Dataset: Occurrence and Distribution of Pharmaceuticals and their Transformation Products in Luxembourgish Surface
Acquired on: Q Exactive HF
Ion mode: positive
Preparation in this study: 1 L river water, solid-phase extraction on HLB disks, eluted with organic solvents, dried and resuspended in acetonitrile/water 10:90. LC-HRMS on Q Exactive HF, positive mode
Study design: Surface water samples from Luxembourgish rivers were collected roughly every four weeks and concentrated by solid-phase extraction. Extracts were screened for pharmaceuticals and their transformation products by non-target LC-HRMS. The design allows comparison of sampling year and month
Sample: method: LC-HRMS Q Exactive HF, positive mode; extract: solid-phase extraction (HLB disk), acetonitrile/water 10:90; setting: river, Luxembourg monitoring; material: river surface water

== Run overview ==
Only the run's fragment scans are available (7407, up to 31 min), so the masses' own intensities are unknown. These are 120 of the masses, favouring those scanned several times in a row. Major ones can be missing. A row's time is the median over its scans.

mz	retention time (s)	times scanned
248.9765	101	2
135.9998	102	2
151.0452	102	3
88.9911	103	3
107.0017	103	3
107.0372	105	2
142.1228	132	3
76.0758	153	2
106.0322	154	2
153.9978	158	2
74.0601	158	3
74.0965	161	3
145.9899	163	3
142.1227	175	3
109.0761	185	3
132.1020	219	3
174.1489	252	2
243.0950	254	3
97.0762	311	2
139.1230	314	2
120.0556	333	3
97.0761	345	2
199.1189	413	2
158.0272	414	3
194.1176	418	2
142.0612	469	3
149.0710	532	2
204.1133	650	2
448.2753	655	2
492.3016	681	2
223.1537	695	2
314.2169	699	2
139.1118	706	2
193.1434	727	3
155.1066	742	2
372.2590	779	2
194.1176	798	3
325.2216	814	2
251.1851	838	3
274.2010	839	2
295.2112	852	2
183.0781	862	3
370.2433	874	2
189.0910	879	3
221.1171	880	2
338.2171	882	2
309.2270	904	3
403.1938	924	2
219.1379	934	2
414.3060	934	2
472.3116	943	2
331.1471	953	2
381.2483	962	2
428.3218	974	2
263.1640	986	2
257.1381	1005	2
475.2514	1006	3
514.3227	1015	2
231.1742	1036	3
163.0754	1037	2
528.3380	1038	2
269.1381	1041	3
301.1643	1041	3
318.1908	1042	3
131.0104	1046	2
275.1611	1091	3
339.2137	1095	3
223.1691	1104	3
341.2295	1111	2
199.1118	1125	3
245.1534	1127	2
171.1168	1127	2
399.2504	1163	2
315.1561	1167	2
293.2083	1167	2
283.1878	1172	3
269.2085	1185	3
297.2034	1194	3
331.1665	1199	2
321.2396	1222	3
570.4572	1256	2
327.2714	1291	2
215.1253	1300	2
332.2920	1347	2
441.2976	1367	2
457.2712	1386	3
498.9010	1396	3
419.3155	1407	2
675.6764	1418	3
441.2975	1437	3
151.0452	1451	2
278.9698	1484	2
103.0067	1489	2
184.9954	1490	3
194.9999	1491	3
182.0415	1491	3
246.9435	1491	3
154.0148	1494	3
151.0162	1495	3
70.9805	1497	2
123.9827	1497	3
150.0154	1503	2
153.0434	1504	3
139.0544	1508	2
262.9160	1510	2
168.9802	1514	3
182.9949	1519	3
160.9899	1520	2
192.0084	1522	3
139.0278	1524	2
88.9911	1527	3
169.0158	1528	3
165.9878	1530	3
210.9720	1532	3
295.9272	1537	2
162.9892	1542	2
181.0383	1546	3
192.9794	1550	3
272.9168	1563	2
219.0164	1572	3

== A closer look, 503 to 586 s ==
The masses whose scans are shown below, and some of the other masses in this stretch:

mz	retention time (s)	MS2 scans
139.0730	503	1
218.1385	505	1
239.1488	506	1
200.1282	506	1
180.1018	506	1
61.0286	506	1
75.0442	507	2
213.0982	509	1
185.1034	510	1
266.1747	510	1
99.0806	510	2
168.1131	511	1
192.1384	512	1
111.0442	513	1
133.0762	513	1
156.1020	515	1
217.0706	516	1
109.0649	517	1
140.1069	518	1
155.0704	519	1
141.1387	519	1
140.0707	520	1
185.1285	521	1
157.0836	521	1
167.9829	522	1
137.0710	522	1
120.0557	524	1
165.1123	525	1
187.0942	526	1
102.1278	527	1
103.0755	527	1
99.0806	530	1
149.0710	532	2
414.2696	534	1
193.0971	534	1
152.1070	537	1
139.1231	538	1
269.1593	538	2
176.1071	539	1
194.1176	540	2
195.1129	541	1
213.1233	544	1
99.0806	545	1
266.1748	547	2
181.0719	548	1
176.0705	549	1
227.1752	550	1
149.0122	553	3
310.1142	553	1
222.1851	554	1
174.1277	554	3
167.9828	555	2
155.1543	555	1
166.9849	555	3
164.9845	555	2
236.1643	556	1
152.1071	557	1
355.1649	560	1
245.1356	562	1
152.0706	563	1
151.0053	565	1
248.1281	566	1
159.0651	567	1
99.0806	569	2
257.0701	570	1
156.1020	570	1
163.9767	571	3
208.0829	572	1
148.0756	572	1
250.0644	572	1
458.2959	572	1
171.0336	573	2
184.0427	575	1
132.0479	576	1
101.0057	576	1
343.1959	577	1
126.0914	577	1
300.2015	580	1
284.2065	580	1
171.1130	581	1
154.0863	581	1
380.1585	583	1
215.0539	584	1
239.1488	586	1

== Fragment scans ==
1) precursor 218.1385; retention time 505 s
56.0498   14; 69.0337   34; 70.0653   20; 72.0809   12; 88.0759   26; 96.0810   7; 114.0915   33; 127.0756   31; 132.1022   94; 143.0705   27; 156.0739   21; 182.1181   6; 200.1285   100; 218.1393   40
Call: Composition C10H20NO4+; not identified further.
Peaks:
- 218.1393 C10H20NO4+ precursor
- 200.1285 C10H18NO3+ (H2O lost)
- 182.1181 C10H16NO2+ (2 H2O lost)
- 143.0705 C7H11O3+ (C3H9NO lost)
- 132.1022 C6H14NO2+ (C4H6O2 lost)
- 127.0756 C7H11O2+ (C3H9NO2 lost)
- 114.0915 C6H12NO+
- 96.0810 C6H10N+
- 88.0759 C4H10NO+
- 72.0809 C4H10N+
- 70.0653 C4H8N+
- 69.0337 C4H5O+
- 56.0498 C3H6N+

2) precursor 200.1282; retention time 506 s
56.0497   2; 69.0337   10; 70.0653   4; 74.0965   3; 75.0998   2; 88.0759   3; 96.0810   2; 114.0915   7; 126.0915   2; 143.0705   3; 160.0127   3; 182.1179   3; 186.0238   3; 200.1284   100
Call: Composition C10H18NO3+; not identified further.
Peaks:
- 200.1284 C10H18NO3+ precursor
- 182.1179 C10H16NO2+ (H2O lost)
- 143.0705 C7H11O3+ (C3H7N lost)
- 126.0915 C7H12NO+ (C3H6O2 lost)
- 114.0915 C6H12NO+ (C4H6O2 lost)
- 96.0810 C6H10N+
- 88.0759 C4H10NO+
- 74.0965 C4H12N+
- 70.0653 C4H8N+
- 69.0337 C4H5O+
- 56.0497 C3H6N+

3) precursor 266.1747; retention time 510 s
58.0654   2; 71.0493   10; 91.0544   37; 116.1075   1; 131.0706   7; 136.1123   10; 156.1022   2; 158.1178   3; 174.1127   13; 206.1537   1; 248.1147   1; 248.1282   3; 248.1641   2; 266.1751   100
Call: Composition C15H24NO3+; not identified further.
Peaks:
- 266.1751 C15H24NO3+ precursor
- 248.1641 C15H22NO2+ (H2O lost)
- 174.1127 C8H16NO3+ (C7H8 lost)
- 158.1178 C8H16NO2+
- 156.1022 C8H14NO2+
- 136.1123 C9H14N+
- 131.0706 C6H11O3+
- 91.0544 C7H7+
- 71.0493 C4H7O+
- 58.0654 C3H8N+

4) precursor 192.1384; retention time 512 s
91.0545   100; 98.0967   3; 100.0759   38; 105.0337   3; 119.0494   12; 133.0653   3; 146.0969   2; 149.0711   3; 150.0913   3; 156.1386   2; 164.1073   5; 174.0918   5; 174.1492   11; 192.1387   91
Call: Likely formula C12H17NO ([M+H]+, ion C12H18NO+).
Peaks:
- 192.1387 C12H18NO+ precursor
- 164.1073 C10H14NO+ (C2H4 lost)
- 119.0494 C8H7O+ (C4H11N lost)
- 100.0759 C5H10NO+ (C7H8 lost)
- 91.0545 C7H7+

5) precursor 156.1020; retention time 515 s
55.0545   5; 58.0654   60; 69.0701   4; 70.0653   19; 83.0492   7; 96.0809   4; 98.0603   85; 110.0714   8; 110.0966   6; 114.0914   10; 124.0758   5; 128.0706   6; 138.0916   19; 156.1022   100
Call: Composition C8H14NO2+; not identified further.
Peaks:
- 156.1022 C8H14NO2+ precursor
- 138.0916 C8H12NO+ (H2O lost)
- 128.0706 C6H10NO2+ (C2H4 lost)
- 124.0758 C7H10NO+ (CH4O lost)
- 114.0914 C6H12NO+ (C2H2O lost)
- 110.0966 C7H12N+ (CH2O2 lost)
- 98.0603 C5H8NO+ (C3H6O lost)
- 96.0809 C6H10N+ (C2H4O2 lost)
- 83.0492 C5H7O+ (C3H7NO lost)
- 70.0653 C4H8N+ (C4H6O2 lost)
- 69.0701 C5H9+ (C3H5NO2 lost)
- 58.0654 C3H8N+ (C5H6O2 lost)
- 55.0545 C4H7+

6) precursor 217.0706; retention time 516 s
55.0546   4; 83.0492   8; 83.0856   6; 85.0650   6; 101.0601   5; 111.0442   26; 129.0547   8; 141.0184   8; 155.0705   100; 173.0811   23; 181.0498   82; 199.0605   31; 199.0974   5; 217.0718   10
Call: Ion formula probably C9H13O6+. This spectrum alone may not be enough to confirm it.
Candidates for C9H12O6 [M+H]+, with the chance of each:
- COC1=CC(=O)OC2C(O)OCC(O)C12 13%
- not listed 87%
Peaks:
- 217.0718 C9H13O6+ precursor
- 199.0605 C9H11O5+ (H2O lost)
- 181.0498 C9H9O4+ (2 H2O lost)
- 173.0811 C8H13O4+ (CO2 lost)
- 155.0705 C8H11O3+ (CH2O3 lost)
- 141.0184 C6H5O4+ (C3H8O2 lost)
- 129.0547 C6H9O3+ (C3H4O3 lost)
- 111.0442 C6H7O2+
- 101.0601 C5H9O2+
- 85.0650 C5H9O+
- 83.0856 C6H11+
- 83.0492 C5H7O+

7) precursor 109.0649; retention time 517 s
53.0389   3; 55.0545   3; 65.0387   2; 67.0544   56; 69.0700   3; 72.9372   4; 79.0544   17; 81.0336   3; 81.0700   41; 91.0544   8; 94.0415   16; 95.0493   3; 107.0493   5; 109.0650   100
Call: Composition C7H9O+; not identified further.
Peaks:
- 109.0650 C7H9O+ precursor
- 95.0493 C6H7O+ (CH2 lost)
- 94.0415 C6H6O+•
- 91.0544 C7H7+ (H2O lost)
- 81.0700 C6H9+ (CO lost)
- 81.0336 C5H5O+ (C2H4 lost)
- 79.0544 C6H7+ (CH2O lost)
- 67.0544 C5H7+ (C2H2O lost)
- 65.0387 C5H5+ (C2H4O lost)
- 55.0545 C4H7+ (C3H2O lost)
- 53.0389 C4H5+ (C3H4O lost)

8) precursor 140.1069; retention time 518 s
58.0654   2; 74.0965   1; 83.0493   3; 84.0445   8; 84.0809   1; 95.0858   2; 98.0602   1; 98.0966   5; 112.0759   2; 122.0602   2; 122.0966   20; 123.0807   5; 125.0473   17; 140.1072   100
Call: Likely formula C8H13NO ([M+H]+, ion C8H14NO+).
Candidates for C8H13NO [M+H]+, with the chance of each:
- 5-imino-3,3-dimethylcyclohexan-1-one, CC1(C)CC(=N)CC(=O)C1 21%
- CC1=CC(=O)CC(C)(C)N1 (in silico) 3%
- not listed 76%
Peaks:
- 140.1072 C8H14NO+ precursor
- 123.0807 C8H11O+ (NH3 lost)
- 122.0966 C8H12N+ (H2O lost)
- 112.0759 C6H10NO+ (C2H4 lost)
- 98.0966 C6H12N+ (C2H2O lost)
- 95.0858 C7H11+ (CH3NO lost)
- 84.0809 C5H10N+ (C3H4O lost)
- 84.0445 C4H6NO+ (C4H8 lost)
- 83.0493 C5H7O+ (C3H7N lost)
- 74.0965 C4H12N+ (C4H2O lost)
- 58.0654 C3H8N+ (C5H6O lost)

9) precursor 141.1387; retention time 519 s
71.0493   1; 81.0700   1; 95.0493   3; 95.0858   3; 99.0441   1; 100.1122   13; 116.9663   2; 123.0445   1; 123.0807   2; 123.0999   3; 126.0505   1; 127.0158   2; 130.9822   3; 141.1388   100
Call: Composition C8H17N2+; not identified further.
Peaks:
- 141.1388 C8H17N2+ precursor
- 100.1122 C6H14N+ (C2H3N lost)
- 95.0858 C7H11+ (CH6N2 lost)
- 81.0700 C6H9+ (C2H8N2 lost)

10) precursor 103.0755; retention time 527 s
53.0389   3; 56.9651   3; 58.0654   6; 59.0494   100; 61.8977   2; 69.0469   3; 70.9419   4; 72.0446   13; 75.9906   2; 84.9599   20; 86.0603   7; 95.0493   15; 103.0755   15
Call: Composition C5H11O2+; not identified further.
Candidates, with the chance of each:
- 2-(2-Methoxyethoxy)ethanol, COCCOCCO as [M+H-H2O]+ 6%
- 2,4-Dimethyl-1,3-dioxolane, CC1COC(C)O1 as [M+H]+ 5%
- not listed 89%
Peaks:
- 103.0755 C5H11O2+ precursor
- 59.0494 C3H7O+ (C2H4O lost)

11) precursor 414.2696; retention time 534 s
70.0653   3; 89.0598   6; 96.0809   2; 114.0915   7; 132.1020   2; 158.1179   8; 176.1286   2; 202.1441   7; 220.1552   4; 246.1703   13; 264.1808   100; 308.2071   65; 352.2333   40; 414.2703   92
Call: Likely formula C18H39NO9 ([M+H]+, ion C18H40NO9+).
Peaks:
- 414.2703 C18H40NO9+ precursor
- 352.2333 C16H34NO7+ (C2H6O2 lost)
- 308.2071 C14H30NO6+
- 264.1808 C12H26NO5+
- 220.1552 C10H22NO4+
- 202.1441 C10H20NO3+
- 158.1179 C8H16NO2+
- 114.0915 C6H12NO+
- 89.0598 C4H9O2+

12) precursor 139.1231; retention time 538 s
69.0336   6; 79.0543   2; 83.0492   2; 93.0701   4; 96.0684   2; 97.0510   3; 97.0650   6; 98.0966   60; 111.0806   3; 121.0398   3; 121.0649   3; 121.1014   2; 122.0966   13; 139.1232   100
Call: Composition C8H15N2+; not identified further.
Peaks:
- 139.1232 C8H15N2+ precursor
- 122.0966 C8H12N+ (NH3 lost)
- 98.0966 C6H12N+ (C2H3N lost)
- 93.0701 C7H9+ (CH6N2 lost)

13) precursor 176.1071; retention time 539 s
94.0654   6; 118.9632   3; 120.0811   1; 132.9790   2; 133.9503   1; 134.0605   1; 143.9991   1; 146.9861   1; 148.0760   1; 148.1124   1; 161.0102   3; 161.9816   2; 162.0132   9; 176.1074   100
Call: Composition C11H14NO+; not identified further. This ion alone may not settle the call.

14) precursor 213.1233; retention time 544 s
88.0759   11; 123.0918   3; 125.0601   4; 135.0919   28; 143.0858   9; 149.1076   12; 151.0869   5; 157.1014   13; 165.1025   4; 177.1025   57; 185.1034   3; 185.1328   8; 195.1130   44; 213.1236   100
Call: Likely formula C10H16N2O3 ([M+H]+, ion C10H17N2O3+).
Candidates for C10H16N2O3 [M+H]+, with the chance of each:
- Cc1cnc(C)c(CC(O)C(O)CO)n1 (in silico) 8%
- 4-(5,6-dimethylpyrazin-2-yl)butane-1,2,3-triol, Cc1ncc(CC(O)C(O)CO)nc1C 7%
- Cc1cnc(CC(O)C(O)CO)c(C)n1 (in silico) 4%
- not listed 81%
Peaks:
- 213.1236 C10H17N2O3+ precursor
- 195.1130 C10H15N2O2+ (H2O lost)
- 177.1025 C10H13N2O+ (2 H2O lost)
- 165.1025 C9H13N2O+ (CH4O2 lost)
- 151.0869 C8H11N2O+ (C2H6O2 lost)
- 149.1076 C9H13N2+ (CH2O2 + H2O lost)
- 135.0919 C8H11N2+ (C2H6O3 lost)
- 125.0601 C7H9O2+ (C3H8N2O lost)
- 123.0918 C7H11N2+ (C3H6O3 lost)
- 88.0759 C4H10NO+

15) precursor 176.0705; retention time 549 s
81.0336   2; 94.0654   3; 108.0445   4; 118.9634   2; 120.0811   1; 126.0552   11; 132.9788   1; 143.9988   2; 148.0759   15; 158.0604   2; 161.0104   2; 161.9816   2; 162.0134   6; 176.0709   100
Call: Composition C10H10NO2+; not identified further.
Peaks:
- 176.0709 C10H10NO2+ precursor
- 158.0604 C10H8NO+ (H2O lost)
- 148.0759 C9H10NO+ (CO lost)
- 126.0552 C6H8NO2+ (C4H2 lost)
- 120.0811 C8H10N+ (C2O2 lost)
- 108.0445 C6H6NO+ (C4H4O lost)
- 94.0654 C6H8N+ (C4H2O2 lost)
- 81.0336 C5H5O+ (C5H5NO lost)

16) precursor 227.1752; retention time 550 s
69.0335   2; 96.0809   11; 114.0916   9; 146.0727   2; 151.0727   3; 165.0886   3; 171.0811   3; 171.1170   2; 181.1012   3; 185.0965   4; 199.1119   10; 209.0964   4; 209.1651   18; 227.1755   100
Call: Composition C12H23N2O2+; not identified further.
Peaks:
- 227.1755 C12H23N2O2+ precursor
- 209.1651 C12H21N2O+ (H2O lost)
- 114.0916 C6H12NO+
- 96.0809 C6H10N+
- 69.0335 C4H5O+

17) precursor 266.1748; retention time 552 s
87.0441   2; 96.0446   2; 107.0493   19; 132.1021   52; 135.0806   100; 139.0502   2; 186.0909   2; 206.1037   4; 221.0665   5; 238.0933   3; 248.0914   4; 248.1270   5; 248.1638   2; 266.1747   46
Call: Composition C15H24NO3+; not identified further.
Peaks:
- 266.1747 C15H24NO3+ precursor
- 135.0806 C9H11O+
- 132.1021 C6H14NO2+
- 107.0493 C7H7O+

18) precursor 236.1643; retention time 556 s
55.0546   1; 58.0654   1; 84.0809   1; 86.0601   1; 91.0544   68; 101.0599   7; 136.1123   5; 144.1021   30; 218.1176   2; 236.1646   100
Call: Likely formula C14H22NO2 ([M]+, ion C14H22NO2+).
Candidates for C14H22NO2 [M]+, with the chance of each:
- C[N+](C)(CCCCC(=O)O)Cc1ccccc1 (in silico) 17%
- not listed 83%
Peaks:
- 236.1646 C14H22NO2+ precursor
- 144.1021 C7H14NO2+ (C7H8 lost)
- 136.1123 C9H14N+
- 101.0599 C5H9O2+
- 91.0544 C7H7+

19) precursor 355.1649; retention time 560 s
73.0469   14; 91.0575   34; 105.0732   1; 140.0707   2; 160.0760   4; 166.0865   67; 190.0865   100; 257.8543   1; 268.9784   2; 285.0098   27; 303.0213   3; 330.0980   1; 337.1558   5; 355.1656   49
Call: Likely formula C20H22N2O4 ([M+H]+, ion C20H23N2O4+).
Candidates for C20H22N2O4 [M+H]+, with the chance of each:
- COc1ccc2c(c1)NC(=O)C21CCN2C(=O)C3=C(C)OCCC3CC21 12%
- not listed 88%
Peaks:
- 355.1656 C20H23N2O4+ precursor
- 337.1558 C20H21N2O3+ (H2O lost)
- 190.0865 C11H12NO2+
- 166.0865 C9H12NO2+

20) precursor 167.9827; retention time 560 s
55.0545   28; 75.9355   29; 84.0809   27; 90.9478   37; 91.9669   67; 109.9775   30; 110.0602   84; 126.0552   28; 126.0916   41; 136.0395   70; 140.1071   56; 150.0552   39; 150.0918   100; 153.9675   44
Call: Reads as inorganic or metal-containing ion. A better scan would help confirm this.

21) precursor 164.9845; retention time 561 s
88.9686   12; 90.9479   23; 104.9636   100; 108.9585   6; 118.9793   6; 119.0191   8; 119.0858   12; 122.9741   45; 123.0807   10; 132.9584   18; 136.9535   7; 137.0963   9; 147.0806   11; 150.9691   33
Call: Likely iron adduct ion: FeC3H9O4+.

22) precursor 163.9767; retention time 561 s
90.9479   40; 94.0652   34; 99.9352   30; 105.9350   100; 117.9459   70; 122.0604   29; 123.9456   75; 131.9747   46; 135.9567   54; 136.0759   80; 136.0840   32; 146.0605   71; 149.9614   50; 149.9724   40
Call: Reads as inorganic or metal-containing ion.

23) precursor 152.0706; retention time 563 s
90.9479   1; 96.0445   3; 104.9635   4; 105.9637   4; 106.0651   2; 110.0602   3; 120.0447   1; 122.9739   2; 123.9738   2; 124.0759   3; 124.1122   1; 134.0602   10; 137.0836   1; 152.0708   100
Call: Composition C8H10NO2+; not identified further.
Candidates for C8H9NO2 [M+H]+, with the chance of each:
- Acetaminophen, CC(=O)Nc1ccc(O)cc1 6%
- 2,6,7,8-tetrahydro-1,2-benzoxazin-5-one, O=C1CCCC2=C1C=CNO2 4%
- not listed 90%
Peaks:
- 152.0708 C8H10NO2+ precursor
- 134.0602 C8H8NO+ (H2O lost)
- 124.0759 C7H10NO+ (CO lost)
- 120.0447 C7H6NO+ (CH4O lost)
- 110.0602 C6H8NO+ (C2H2O lost)
- 106.0651 C7H8N+ (CH2O2 lost)
- 96.0445 C5H6NO+ (C3H4O lost)

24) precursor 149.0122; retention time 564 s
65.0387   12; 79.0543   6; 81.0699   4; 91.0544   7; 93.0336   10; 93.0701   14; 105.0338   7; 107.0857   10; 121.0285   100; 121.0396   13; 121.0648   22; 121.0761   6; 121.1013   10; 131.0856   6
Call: No confident match or formula.

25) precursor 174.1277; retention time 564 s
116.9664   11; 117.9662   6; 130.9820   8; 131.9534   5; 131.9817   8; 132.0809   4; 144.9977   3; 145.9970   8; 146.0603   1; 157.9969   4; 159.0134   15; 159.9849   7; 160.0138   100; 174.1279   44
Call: Ion formula probably C12H16N+. This ion alone may not settle the call. Much of the strong signal is not assigned to this ion.

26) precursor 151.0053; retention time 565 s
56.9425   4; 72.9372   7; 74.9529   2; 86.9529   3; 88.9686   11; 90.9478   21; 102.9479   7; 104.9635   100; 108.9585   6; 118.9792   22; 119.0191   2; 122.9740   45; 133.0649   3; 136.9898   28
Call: Reads as inorganic or metal-containing ion.

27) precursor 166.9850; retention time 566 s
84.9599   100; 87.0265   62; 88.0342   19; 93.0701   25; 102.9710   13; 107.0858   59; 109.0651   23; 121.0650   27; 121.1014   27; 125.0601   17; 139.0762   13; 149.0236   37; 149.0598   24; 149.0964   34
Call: Reads as inorganic or metal-containing ion. A better scan would help confirm this.

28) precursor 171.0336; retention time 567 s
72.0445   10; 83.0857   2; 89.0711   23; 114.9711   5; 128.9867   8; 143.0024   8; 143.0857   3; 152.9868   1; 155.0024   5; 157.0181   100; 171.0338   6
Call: Likely calcium adduct ion: CaC7H10NNa+.

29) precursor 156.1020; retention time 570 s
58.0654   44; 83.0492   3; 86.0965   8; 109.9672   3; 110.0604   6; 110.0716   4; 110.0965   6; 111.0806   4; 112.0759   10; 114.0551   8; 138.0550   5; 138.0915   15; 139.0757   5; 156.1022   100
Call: Composition C8H14NO2+; not identified further.
Peaks:
- 156.1022 C8H14NO2+ precursor
- 139.0757 C8H11O2+ (NH3 lost)
- 138.0915 C8H12NO+ (H2O lost)
- 114.0551 C5H8NO2+ (C3H6 lost)
- 112.0759 C6H10NO+ (C2H4O lost)
- 111.0806 C7H11O+ (CH3NO lost)
- 110.0965 C7H12N+ (CH2O2 lost)
- 110.0604 C6H8NO+ (C2H6O lost)
- 86.0965 C5H12N+ (C3H2O2 lost)
- 83.0492 C5H7O+ (C3H7NO lost)
- 58.0654 C3H8N+ (C5H6O2 lost)

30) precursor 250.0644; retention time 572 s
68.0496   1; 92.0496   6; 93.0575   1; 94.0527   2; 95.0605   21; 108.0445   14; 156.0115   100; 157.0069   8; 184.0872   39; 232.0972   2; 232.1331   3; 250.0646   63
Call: Putatively Sulfapyridine (C11H11N3O2S, [M+H]+): Nc1ccc(S(=O)(=O)Nc2ccccn2)cc1.
Peaks:
- 250.0646 C11H12N3O2S+ precursor
- 184.0872 C11H10N3+ (H2O2S lost)
- 157.0069 C5H5N2O2S+ (*S(=O)(=O)Nc1ccccn1)
- 156.0115 C6H6NO2S+ (*S(=O)(=O)c1ccc(N)cc1)
- 108.0445 C6H6NO+
- 95.0605 C5H7N2+ (*Nc1ccccn1)
- 92.0496 C6H6N+ (*c1ccc(N)cc1)

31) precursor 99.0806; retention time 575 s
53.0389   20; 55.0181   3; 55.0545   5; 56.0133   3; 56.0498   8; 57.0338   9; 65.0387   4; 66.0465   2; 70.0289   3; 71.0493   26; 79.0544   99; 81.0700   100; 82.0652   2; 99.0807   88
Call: Likely formula C6H10O ([M+H]+, ion C6H11O+).
Candidates for C6H10O [M+H]+, with the chance of each:
- Methylpentynol, C#CC(C)(O)CC 17%
- Cyclohexanone, O=C1CCCCC1 6%
- 1-cyclobutylethanone, CC(=O)C1CCC1 5%
- not listed 72%
Peaks:
- 99.0807 C6H11O+ precursor
- 81.0700 C6H9+ (H2O lost)
- 71.0493 C4H7O+ (C2H4 lost)
- 65.0387 C5H5+
- 57.0338 C3H5O+ (C3H6 lost)
- 55.0545 C4H7+ (C2H4O lost)
- 53.0389 C4H5+ (C2H6O lost)

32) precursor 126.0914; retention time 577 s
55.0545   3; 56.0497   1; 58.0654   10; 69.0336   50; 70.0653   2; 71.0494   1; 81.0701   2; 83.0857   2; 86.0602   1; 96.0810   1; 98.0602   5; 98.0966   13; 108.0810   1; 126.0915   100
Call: Composition C7H12NO+; not identified further.
Peaks:
- 126.0915 C7H12NO+ precursor
- 98.0966 C6H12N+ (CO lost)
- 98.0602 C5H8NO+ (C2H4 lost)
- 83.0857 C6H11+ (HNCO lost)
- 69.0336 C4H5O+ (C3H7N lost)
- 58.0654 C3H8N+ (C4H4O lost)
- 55.0545 C4H7+ (C3H5NO lost)

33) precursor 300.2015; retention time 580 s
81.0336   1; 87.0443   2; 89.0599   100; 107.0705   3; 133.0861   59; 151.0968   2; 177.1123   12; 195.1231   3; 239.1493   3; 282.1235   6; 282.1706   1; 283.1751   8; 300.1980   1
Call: Hexaethylene glycol, OCCOCCOCCOCCOCCOCCO or a close isomer (C12H26O7, [M+NH4]+).
Candidates for C12H26O7 [M+NH4]+, with the chance of each:
- Hexaethylene glycol, OCCOCCOCCOCCOCCOCCO 47%
- not listed 53%
Peaks:
- 283.1751 C12H27O7+ (NH3 lost)
- 133.0861 C6H13O3+
- 89.0599 C4H9O2+

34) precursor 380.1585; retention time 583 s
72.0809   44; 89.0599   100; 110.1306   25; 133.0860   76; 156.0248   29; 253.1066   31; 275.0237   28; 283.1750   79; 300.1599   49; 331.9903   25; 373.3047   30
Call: Composition C12H30NO10S+; not identified further. A better scan would help confirm this.
Peaks:
- 283.1750 C12H27O7+ (H3NO3S lost)
- 156.0248 C7H8O2S+•
- 133.0860 C6H13O3+
- 89.0599 C4H9O2+

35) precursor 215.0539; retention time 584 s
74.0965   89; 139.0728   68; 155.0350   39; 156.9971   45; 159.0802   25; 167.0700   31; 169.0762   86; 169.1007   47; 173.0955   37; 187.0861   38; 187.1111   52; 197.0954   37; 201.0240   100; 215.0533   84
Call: No confident match or formula.

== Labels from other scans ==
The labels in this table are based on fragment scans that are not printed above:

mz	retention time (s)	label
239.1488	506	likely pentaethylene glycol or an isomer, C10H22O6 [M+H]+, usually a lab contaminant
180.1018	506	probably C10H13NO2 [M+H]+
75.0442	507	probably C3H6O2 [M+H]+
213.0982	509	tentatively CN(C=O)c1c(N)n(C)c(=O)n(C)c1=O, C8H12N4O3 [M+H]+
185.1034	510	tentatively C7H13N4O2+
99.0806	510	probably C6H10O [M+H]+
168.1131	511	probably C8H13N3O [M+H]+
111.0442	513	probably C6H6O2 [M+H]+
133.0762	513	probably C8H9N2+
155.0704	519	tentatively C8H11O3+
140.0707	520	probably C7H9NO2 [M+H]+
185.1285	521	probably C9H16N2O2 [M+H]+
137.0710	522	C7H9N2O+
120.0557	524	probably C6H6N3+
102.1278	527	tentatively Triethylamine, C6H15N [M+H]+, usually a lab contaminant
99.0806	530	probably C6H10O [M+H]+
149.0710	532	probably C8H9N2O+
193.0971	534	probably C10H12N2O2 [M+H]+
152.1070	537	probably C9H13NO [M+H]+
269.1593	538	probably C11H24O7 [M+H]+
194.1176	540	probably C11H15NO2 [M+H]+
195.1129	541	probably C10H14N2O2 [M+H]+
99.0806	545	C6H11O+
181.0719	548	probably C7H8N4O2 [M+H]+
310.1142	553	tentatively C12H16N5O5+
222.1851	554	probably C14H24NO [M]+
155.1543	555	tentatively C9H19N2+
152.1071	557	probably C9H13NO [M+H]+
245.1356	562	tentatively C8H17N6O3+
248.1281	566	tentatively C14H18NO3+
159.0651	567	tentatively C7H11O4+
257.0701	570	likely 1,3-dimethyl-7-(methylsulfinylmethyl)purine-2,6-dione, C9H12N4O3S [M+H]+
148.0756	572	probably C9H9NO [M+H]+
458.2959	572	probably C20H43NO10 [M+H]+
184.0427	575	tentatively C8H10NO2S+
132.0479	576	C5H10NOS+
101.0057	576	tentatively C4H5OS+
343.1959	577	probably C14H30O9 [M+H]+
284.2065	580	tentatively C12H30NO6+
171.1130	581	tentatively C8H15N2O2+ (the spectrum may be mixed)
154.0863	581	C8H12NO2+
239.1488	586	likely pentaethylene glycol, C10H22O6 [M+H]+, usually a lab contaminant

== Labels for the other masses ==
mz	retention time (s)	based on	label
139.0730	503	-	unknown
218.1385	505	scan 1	C10H20NO4+
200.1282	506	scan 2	C10H18NO3+
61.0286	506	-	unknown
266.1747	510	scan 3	C15H24NO3+
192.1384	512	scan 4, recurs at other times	probably C12H17NO [M+H]+ (perhaps background, or a peak's tail)
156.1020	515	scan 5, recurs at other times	C8H14NO2+ (perhaps background, or a peak's tail)
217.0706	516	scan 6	tentatively C9H13O6+
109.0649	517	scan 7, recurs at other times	C7H9O+ (perhaps background, or a peak's tail)
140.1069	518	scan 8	probably C8H13NO [M+H]+
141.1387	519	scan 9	C8H17N2+
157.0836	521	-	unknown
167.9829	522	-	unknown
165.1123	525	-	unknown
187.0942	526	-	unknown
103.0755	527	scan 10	C5H11O2+
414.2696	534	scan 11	probably C18H39NO9 [M+H]+
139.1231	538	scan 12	C8H15N2+
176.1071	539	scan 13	probably C11H14NO+
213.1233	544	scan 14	probably C10H16N2O3 [M+H]+
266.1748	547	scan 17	C15H24NO3+
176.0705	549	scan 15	C10H10NO2+
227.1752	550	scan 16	C12H23N2O2+
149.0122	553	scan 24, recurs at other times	unknown (perhaps background, or a peak's tail)
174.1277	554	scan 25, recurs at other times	tentatively C12H16N+ (the spectrum may be mixed) (perhaps background, or a peak's tail)
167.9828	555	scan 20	probably an inorganic or metal-containing ion
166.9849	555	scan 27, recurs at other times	probably an inorganic or metal-containing ion (perhaps background, or a peak's tail)
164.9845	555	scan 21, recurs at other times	probably an iron adduct ion (perhaps background, or a peak's tail)
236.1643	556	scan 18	probably C14H22NO2 [M]+
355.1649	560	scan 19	probably C20H22N2O4 [M+H]+
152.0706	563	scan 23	C8H10NO2+
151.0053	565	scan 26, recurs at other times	probably an inorganic or metal-containing ion (perhaps background, or a peak's tail)
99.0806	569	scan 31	probably C6H10O [M+H]+
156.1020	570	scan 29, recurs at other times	C8H14NO2+ (perhaps background, or a peak's tail)
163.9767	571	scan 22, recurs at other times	probably an inorganic or metal-containing ion (perhaps background, or a peak's tail)
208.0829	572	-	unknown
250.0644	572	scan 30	putatively Sulfapyridine, C11H11N3O2S [M+H]+, often an added standard
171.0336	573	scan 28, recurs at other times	probably a calcium adduct ion (perhaps background, or a peak's tail)
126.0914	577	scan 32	C7H12NO+
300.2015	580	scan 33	Hexaethylene glycol or an isomer, C12H26O7 [M+NH4]+, usually a lab contaminant
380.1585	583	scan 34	probably C12H30NO10S+
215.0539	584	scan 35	unknown